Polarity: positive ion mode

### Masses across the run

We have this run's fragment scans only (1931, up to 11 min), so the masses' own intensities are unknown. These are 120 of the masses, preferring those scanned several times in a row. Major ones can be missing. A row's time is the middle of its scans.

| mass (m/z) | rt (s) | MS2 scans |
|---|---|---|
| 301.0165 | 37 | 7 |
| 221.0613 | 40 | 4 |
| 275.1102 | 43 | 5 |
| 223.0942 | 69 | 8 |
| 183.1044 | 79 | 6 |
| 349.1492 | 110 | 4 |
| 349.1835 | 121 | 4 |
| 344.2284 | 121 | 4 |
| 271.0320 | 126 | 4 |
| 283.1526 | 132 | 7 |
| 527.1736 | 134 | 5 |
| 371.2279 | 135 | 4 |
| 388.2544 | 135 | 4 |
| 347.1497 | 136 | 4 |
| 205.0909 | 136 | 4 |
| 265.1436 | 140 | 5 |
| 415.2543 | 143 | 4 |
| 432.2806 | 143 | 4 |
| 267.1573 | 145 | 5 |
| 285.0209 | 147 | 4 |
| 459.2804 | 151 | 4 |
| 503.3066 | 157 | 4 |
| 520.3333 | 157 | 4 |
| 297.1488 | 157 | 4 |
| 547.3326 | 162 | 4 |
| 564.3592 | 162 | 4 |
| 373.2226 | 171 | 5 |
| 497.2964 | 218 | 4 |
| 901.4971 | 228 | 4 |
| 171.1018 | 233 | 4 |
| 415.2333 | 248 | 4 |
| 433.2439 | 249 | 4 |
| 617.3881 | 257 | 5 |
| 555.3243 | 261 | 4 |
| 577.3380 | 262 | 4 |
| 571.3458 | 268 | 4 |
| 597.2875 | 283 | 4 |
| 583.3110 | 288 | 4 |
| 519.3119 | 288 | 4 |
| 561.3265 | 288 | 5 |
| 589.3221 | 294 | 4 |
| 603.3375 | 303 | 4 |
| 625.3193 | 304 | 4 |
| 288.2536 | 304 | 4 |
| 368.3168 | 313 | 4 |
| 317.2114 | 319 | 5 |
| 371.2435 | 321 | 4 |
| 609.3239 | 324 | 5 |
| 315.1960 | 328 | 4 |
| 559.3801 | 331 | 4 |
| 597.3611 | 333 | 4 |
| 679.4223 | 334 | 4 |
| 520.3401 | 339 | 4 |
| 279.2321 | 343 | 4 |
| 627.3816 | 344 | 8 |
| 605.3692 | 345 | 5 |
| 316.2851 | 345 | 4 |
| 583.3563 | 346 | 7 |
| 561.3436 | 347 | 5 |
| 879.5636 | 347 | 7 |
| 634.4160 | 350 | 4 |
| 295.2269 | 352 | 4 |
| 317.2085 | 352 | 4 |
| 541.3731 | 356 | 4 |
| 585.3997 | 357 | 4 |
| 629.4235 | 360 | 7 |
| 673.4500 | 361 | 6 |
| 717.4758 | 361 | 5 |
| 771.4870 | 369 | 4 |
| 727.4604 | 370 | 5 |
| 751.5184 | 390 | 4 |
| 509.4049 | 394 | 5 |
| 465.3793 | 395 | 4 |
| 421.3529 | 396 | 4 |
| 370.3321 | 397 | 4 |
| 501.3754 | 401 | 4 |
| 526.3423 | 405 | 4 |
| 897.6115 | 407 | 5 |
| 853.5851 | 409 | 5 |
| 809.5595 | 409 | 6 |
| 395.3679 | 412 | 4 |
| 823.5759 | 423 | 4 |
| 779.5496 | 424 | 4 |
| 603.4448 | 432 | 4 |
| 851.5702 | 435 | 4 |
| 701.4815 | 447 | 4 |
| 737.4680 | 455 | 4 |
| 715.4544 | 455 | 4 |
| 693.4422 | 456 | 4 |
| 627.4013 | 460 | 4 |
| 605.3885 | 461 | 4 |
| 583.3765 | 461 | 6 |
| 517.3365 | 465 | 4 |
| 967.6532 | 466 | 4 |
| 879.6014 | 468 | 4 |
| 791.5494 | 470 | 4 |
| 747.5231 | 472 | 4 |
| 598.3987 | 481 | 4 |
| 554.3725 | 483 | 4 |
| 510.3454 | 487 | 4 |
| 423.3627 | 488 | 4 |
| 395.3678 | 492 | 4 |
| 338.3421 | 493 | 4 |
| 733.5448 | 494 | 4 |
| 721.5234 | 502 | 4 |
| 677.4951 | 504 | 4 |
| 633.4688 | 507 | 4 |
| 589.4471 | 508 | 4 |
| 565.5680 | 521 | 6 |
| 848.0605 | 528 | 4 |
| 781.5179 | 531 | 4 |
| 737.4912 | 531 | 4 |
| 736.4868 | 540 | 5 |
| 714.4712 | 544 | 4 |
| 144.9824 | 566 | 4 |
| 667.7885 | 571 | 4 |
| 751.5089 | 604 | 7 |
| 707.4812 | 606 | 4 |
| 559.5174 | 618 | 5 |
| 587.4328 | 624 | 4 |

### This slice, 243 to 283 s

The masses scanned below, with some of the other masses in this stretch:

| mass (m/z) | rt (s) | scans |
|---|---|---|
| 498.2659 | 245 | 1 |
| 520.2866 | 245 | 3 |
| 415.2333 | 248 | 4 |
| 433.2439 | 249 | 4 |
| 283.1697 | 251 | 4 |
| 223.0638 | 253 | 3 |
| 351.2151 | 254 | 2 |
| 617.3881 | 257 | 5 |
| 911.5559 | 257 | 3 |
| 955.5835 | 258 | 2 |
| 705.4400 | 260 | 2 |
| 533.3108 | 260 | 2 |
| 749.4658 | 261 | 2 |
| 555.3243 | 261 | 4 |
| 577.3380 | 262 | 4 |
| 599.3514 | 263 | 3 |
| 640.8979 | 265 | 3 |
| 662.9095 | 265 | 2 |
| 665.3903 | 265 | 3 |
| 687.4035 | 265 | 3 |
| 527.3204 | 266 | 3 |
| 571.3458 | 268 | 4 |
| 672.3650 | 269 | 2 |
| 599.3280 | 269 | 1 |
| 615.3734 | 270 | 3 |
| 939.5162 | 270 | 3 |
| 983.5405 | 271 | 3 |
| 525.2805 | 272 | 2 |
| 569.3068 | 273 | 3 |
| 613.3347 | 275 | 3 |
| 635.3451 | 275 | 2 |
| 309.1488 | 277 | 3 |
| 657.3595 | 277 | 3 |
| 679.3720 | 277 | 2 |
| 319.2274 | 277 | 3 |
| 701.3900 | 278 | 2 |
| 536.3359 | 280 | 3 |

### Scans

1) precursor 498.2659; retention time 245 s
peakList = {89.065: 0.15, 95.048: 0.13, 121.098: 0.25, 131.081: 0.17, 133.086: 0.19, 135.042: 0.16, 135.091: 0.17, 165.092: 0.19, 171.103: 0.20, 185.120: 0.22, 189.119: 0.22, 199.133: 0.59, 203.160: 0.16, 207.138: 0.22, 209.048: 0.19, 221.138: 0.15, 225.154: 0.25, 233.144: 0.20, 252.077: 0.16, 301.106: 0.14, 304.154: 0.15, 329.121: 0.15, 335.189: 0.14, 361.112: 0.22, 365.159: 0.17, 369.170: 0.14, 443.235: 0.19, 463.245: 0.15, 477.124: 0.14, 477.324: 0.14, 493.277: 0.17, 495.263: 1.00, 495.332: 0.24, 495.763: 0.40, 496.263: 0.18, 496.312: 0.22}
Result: Fragments with one fitting formula: 133.086 C6H13O3+, 131.081 C5H11N2O2+. Possible markers: 133.086 (polyethylene glycol unit). No confident formula. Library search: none.

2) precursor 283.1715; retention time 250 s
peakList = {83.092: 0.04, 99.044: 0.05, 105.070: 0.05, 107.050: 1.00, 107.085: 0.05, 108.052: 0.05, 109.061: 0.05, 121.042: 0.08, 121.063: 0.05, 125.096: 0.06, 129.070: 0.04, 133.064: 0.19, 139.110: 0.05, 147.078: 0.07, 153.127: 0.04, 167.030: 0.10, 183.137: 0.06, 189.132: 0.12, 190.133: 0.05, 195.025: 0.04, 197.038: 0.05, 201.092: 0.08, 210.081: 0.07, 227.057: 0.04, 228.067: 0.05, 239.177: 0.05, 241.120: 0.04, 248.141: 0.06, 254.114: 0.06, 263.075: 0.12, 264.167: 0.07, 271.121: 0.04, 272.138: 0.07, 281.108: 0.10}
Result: Fragments with one fitting formula: 125.096 C8H13O+, 107.085 C8H11+, 99.044 C5H7O2+. No confident formula. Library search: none.

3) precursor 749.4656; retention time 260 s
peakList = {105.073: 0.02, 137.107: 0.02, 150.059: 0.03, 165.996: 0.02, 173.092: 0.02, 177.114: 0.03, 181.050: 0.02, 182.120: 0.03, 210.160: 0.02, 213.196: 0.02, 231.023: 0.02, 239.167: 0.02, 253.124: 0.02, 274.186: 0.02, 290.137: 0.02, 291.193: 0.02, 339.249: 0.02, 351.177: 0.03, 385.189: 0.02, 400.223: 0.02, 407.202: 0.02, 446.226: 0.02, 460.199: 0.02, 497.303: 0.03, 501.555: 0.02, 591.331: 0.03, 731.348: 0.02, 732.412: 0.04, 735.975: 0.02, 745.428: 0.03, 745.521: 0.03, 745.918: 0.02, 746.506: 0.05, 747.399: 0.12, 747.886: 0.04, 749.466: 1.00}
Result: Fragments with one fitting formula: 173.092 C7H13N2O3+, 137.107 C8H13N2+. No confident formula. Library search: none.

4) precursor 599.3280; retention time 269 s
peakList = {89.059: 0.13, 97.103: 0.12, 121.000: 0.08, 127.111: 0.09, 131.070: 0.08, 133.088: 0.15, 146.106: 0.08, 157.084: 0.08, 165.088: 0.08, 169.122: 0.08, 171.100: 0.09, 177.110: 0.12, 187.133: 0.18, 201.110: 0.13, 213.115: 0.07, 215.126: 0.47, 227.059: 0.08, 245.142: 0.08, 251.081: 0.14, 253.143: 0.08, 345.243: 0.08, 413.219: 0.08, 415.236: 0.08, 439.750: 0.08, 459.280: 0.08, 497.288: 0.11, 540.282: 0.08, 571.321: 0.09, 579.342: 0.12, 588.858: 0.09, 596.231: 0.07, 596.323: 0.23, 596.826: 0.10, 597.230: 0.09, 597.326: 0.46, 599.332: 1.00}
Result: Fragments with one fitting formula: 131.070 C6H11O3+, 89.059 C4H9O2+. Possible markers: 89.059 (polyethylene glycol unit). No confident formula. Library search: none.

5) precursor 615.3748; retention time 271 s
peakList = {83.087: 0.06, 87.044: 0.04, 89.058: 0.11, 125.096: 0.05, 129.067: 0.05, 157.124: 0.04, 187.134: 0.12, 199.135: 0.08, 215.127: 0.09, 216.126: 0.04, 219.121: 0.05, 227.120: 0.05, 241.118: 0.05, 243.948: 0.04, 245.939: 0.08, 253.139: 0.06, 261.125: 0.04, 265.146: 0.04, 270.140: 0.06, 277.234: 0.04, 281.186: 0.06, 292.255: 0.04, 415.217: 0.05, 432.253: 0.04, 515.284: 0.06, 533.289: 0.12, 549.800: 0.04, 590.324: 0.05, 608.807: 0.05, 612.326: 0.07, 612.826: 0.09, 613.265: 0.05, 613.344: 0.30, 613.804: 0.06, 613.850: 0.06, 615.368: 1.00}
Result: Fragments with one fitting formula: 125.096 C8H13O+, 87.044 C4H7O2+. No confident formula. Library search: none.

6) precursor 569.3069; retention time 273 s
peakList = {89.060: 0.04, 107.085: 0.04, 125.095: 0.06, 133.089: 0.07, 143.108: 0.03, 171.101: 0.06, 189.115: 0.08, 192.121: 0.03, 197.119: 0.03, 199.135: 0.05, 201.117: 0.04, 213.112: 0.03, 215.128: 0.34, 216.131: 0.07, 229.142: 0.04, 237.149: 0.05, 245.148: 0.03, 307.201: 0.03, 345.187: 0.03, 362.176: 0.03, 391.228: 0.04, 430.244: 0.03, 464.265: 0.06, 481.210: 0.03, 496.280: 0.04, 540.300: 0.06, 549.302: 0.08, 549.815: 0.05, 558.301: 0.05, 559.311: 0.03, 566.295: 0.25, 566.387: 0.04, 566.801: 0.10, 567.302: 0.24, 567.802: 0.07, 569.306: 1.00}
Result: Fragments with one fitting formula: 171.101 C9H15O3+, 107.085 C8H11+, 89.060 C4H9O2+. No confident formula. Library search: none.

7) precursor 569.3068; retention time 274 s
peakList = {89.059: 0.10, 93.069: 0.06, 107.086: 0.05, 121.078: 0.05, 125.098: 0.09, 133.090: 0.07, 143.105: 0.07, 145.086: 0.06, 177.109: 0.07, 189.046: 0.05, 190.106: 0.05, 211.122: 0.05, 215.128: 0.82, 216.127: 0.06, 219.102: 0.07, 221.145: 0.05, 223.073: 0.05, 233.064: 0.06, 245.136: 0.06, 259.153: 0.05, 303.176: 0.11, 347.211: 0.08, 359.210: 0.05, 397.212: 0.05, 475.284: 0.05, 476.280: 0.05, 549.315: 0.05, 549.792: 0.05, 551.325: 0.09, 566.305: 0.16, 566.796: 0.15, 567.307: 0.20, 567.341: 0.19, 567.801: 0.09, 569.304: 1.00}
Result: Fragments with one fitting formula: 145.086 C7H13O3+, 93.069 C7H9+, 89.059 C4H9O2+. No confident formula. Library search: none.

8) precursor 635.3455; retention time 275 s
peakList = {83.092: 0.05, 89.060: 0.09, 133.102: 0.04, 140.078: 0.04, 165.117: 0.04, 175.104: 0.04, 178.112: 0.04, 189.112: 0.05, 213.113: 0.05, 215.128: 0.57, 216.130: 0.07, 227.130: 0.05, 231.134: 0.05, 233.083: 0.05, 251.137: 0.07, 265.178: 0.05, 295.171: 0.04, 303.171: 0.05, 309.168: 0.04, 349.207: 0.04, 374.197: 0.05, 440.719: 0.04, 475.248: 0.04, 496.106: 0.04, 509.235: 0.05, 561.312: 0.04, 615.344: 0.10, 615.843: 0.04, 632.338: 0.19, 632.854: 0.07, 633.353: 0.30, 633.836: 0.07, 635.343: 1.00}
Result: Fragments with one fitting formula: 133.102 C10H13+, 89.060 C4H9O2+. Possible markers: 89.060 (polyethylene glycol unit). No confident formula. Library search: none.

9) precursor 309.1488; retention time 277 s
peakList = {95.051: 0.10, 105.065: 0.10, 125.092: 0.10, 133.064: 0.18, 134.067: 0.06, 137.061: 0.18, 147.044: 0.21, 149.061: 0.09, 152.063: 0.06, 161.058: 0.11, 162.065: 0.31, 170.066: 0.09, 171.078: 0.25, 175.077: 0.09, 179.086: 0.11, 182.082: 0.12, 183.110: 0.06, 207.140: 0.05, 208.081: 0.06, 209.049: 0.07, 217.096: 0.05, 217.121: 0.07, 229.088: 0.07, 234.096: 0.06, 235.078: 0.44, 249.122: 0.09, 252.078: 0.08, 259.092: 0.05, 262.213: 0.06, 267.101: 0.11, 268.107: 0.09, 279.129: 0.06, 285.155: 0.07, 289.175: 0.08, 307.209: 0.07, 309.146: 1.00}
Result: The ion is C20H21O3+. A better scan would help confirm this.

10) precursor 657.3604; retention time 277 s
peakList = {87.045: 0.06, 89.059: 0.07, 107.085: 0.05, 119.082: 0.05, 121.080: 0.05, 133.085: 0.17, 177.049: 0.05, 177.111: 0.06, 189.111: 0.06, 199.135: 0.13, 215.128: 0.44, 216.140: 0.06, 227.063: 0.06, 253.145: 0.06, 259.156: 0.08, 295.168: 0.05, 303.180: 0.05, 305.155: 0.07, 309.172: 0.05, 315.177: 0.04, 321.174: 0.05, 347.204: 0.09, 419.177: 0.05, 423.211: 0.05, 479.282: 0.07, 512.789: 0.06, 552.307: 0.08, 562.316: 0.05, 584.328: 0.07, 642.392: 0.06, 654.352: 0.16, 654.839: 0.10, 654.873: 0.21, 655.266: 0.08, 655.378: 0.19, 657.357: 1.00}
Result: Ion formula probably C35H54NaO10+.

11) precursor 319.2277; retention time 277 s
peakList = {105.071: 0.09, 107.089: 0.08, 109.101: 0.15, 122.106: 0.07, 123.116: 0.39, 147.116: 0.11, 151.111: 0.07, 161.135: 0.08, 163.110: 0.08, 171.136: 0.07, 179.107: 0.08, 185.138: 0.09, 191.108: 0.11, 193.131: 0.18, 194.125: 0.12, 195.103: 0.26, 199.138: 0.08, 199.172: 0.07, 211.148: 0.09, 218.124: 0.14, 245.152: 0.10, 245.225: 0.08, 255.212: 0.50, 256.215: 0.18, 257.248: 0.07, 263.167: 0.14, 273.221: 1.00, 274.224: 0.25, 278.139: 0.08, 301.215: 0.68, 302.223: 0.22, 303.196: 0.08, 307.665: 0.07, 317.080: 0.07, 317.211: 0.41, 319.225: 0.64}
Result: The ion is C20H31O3+. A better scan would help confirm this. Confidence 0.97.
Peak assignments:
- m/z 319.225 C20H31O3+ (precursor)
- m/z 303.196 C19H27O3+
- m/z 302.223 C20H30O2+•
- m/z 301.215 C20H29O2+
- m/z 273.221 C19H29O+
- m/z 245.225 C18H29+
- m/z 245.152 C16H21O2+
- m/z 179.107 C11H15O2+
- m/z 151.111 C10H15O+
- m/z 147.116 C11H15+
- m/z 123.116 C9H15+
- m/z 109.101 C8H13+

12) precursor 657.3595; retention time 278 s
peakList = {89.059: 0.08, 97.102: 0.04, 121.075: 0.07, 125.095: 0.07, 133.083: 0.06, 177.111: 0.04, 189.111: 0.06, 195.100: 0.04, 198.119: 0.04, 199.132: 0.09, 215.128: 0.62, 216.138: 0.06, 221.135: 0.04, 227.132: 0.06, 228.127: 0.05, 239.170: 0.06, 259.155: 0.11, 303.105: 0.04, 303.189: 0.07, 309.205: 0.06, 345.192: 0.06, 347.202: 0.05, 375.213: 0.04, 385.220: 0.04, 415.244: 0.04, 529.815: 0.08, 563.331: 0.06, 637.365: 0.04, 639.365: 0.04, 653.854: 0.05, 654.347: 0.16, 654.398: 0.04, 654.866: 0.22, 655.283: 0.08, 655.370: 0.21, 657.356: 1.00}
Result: Fragments with one fitting formula: 121.075 C7H9N2+, 89.059 C4H9O2+. No confident formula. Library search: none.

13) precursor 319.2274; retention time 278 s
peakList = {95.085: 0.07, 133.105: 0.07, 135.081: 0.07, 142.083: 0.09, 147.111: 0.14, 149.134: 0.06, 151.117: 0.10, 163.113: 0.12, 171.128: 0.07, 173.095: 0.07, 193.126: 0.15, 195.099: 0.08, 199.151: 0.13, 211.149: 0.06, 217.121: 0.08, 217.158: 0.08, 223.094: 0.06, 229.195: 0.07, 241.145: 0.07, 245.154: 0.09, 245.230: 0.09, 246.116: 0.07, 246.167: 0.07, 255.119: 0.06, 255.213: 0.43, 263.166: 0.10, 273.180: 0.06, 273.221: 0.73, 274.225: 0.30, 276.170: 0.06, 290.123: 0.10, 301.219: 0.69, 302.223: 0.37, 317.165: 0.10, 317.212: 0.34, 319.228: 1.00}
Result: The ion is C20H31O3+. A better scan would help confirm this.

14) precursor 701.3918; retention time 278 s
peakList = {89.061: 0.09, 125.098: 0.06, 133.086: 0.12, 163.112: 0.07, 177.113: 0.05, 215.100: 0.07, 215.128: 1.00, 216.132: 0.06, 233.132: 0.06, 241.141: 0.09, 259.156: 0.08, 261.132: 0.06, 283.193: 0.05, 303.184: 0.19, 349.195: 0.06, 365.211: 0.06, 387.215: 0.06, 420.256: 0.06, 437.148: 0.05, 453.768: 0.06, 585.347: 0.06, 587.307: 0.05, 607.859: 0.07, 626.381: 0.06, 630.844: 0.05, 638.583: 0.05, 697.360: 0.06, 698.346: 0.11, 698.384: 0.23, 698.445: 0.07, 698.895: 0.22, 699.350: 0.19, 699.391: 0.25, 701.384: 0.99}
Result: Fragments with one fitting formula: 163.112 C11H15O+, 133.086 C6H13O3+. No confident formula. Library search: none.

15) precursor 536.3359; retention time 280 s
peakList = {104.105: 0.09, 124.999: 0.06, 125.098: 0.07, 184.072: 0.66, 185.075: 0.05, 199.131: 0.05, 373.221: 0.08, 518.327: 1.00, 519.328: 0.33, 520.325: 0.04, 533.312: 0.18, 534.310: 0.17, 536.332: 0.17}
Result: The ion is C26H51NO8P+. A better scan would help confirm this.

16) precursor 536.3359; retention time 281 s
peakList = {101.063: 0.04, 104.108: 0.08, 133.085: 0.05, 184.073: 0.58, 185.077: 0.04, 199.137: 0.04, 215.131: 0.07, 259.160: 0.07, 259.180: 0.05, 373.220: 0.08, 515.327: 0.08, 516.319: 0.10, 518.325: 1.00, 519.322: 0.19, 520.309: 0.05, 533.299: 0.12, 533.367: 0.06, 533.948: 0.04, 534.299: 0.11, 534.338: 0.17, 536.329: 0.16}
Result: A weak lead: PC 18:1, C26H50NO8P, [M+H]+. A better scan would help confirm this. Confidence 0.53.
Peak assignments:
- m/z 536.329 C26H51NO8P+ (precursor)
- m/z 518.325 C26H49NO7P+
- m/z 184.073 C5H15NO4P+
- m/z 133.085 C6H13O3+
- m/z 104.108 C5H14NO+

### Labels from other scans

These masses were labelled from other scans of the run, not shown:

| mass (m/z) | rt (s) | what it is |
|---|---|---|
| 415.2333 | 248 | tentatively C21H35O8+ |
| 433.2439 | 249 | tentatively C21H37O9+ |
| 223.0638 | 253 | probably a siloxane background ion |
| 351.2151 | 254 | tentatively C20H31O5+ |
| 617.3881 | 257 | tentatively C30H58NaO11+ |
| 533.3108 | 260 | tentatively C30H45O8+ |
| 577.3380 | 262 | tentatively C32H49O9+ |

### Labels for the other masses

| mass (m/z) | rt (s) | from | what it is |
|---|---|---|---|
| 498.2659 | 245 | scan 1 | unknown |
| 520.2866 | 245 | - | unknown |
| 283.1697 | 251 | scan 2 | unknown |
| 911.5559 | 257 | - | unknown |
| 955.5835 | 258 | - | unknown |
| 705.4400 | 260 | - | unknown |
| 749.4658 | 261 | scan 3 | unknown |
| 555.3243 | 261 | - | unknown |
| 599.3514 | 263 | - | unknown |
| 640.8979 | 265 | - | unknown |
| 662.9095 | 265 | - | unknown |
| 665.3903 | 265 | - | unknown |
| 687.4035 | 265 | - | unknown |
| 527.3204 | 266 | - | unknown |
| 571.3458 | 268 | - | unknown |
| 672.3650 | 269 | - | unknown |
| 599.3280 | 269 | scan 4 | unknown |
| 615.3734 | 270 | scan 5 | unknown |
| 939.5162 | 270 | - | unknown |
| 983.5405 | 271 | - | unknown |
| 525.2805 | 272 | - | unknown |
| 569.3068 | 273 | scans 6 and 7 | unknown |
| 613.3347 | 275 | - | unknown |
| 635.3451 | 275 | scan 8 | unknown |
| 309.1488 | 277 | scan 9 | probably C20H21O3+ |
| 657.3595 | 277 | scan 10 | tentatively C35H54NaO10+ |
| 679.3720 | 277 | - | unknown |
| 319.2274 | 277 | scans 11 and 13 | probably C20H31O3+ |
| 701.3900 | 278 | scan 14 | unknown |
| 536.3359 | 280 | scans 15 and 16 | tentatively PC 18:1, C26H50NO8P [M+H]+ |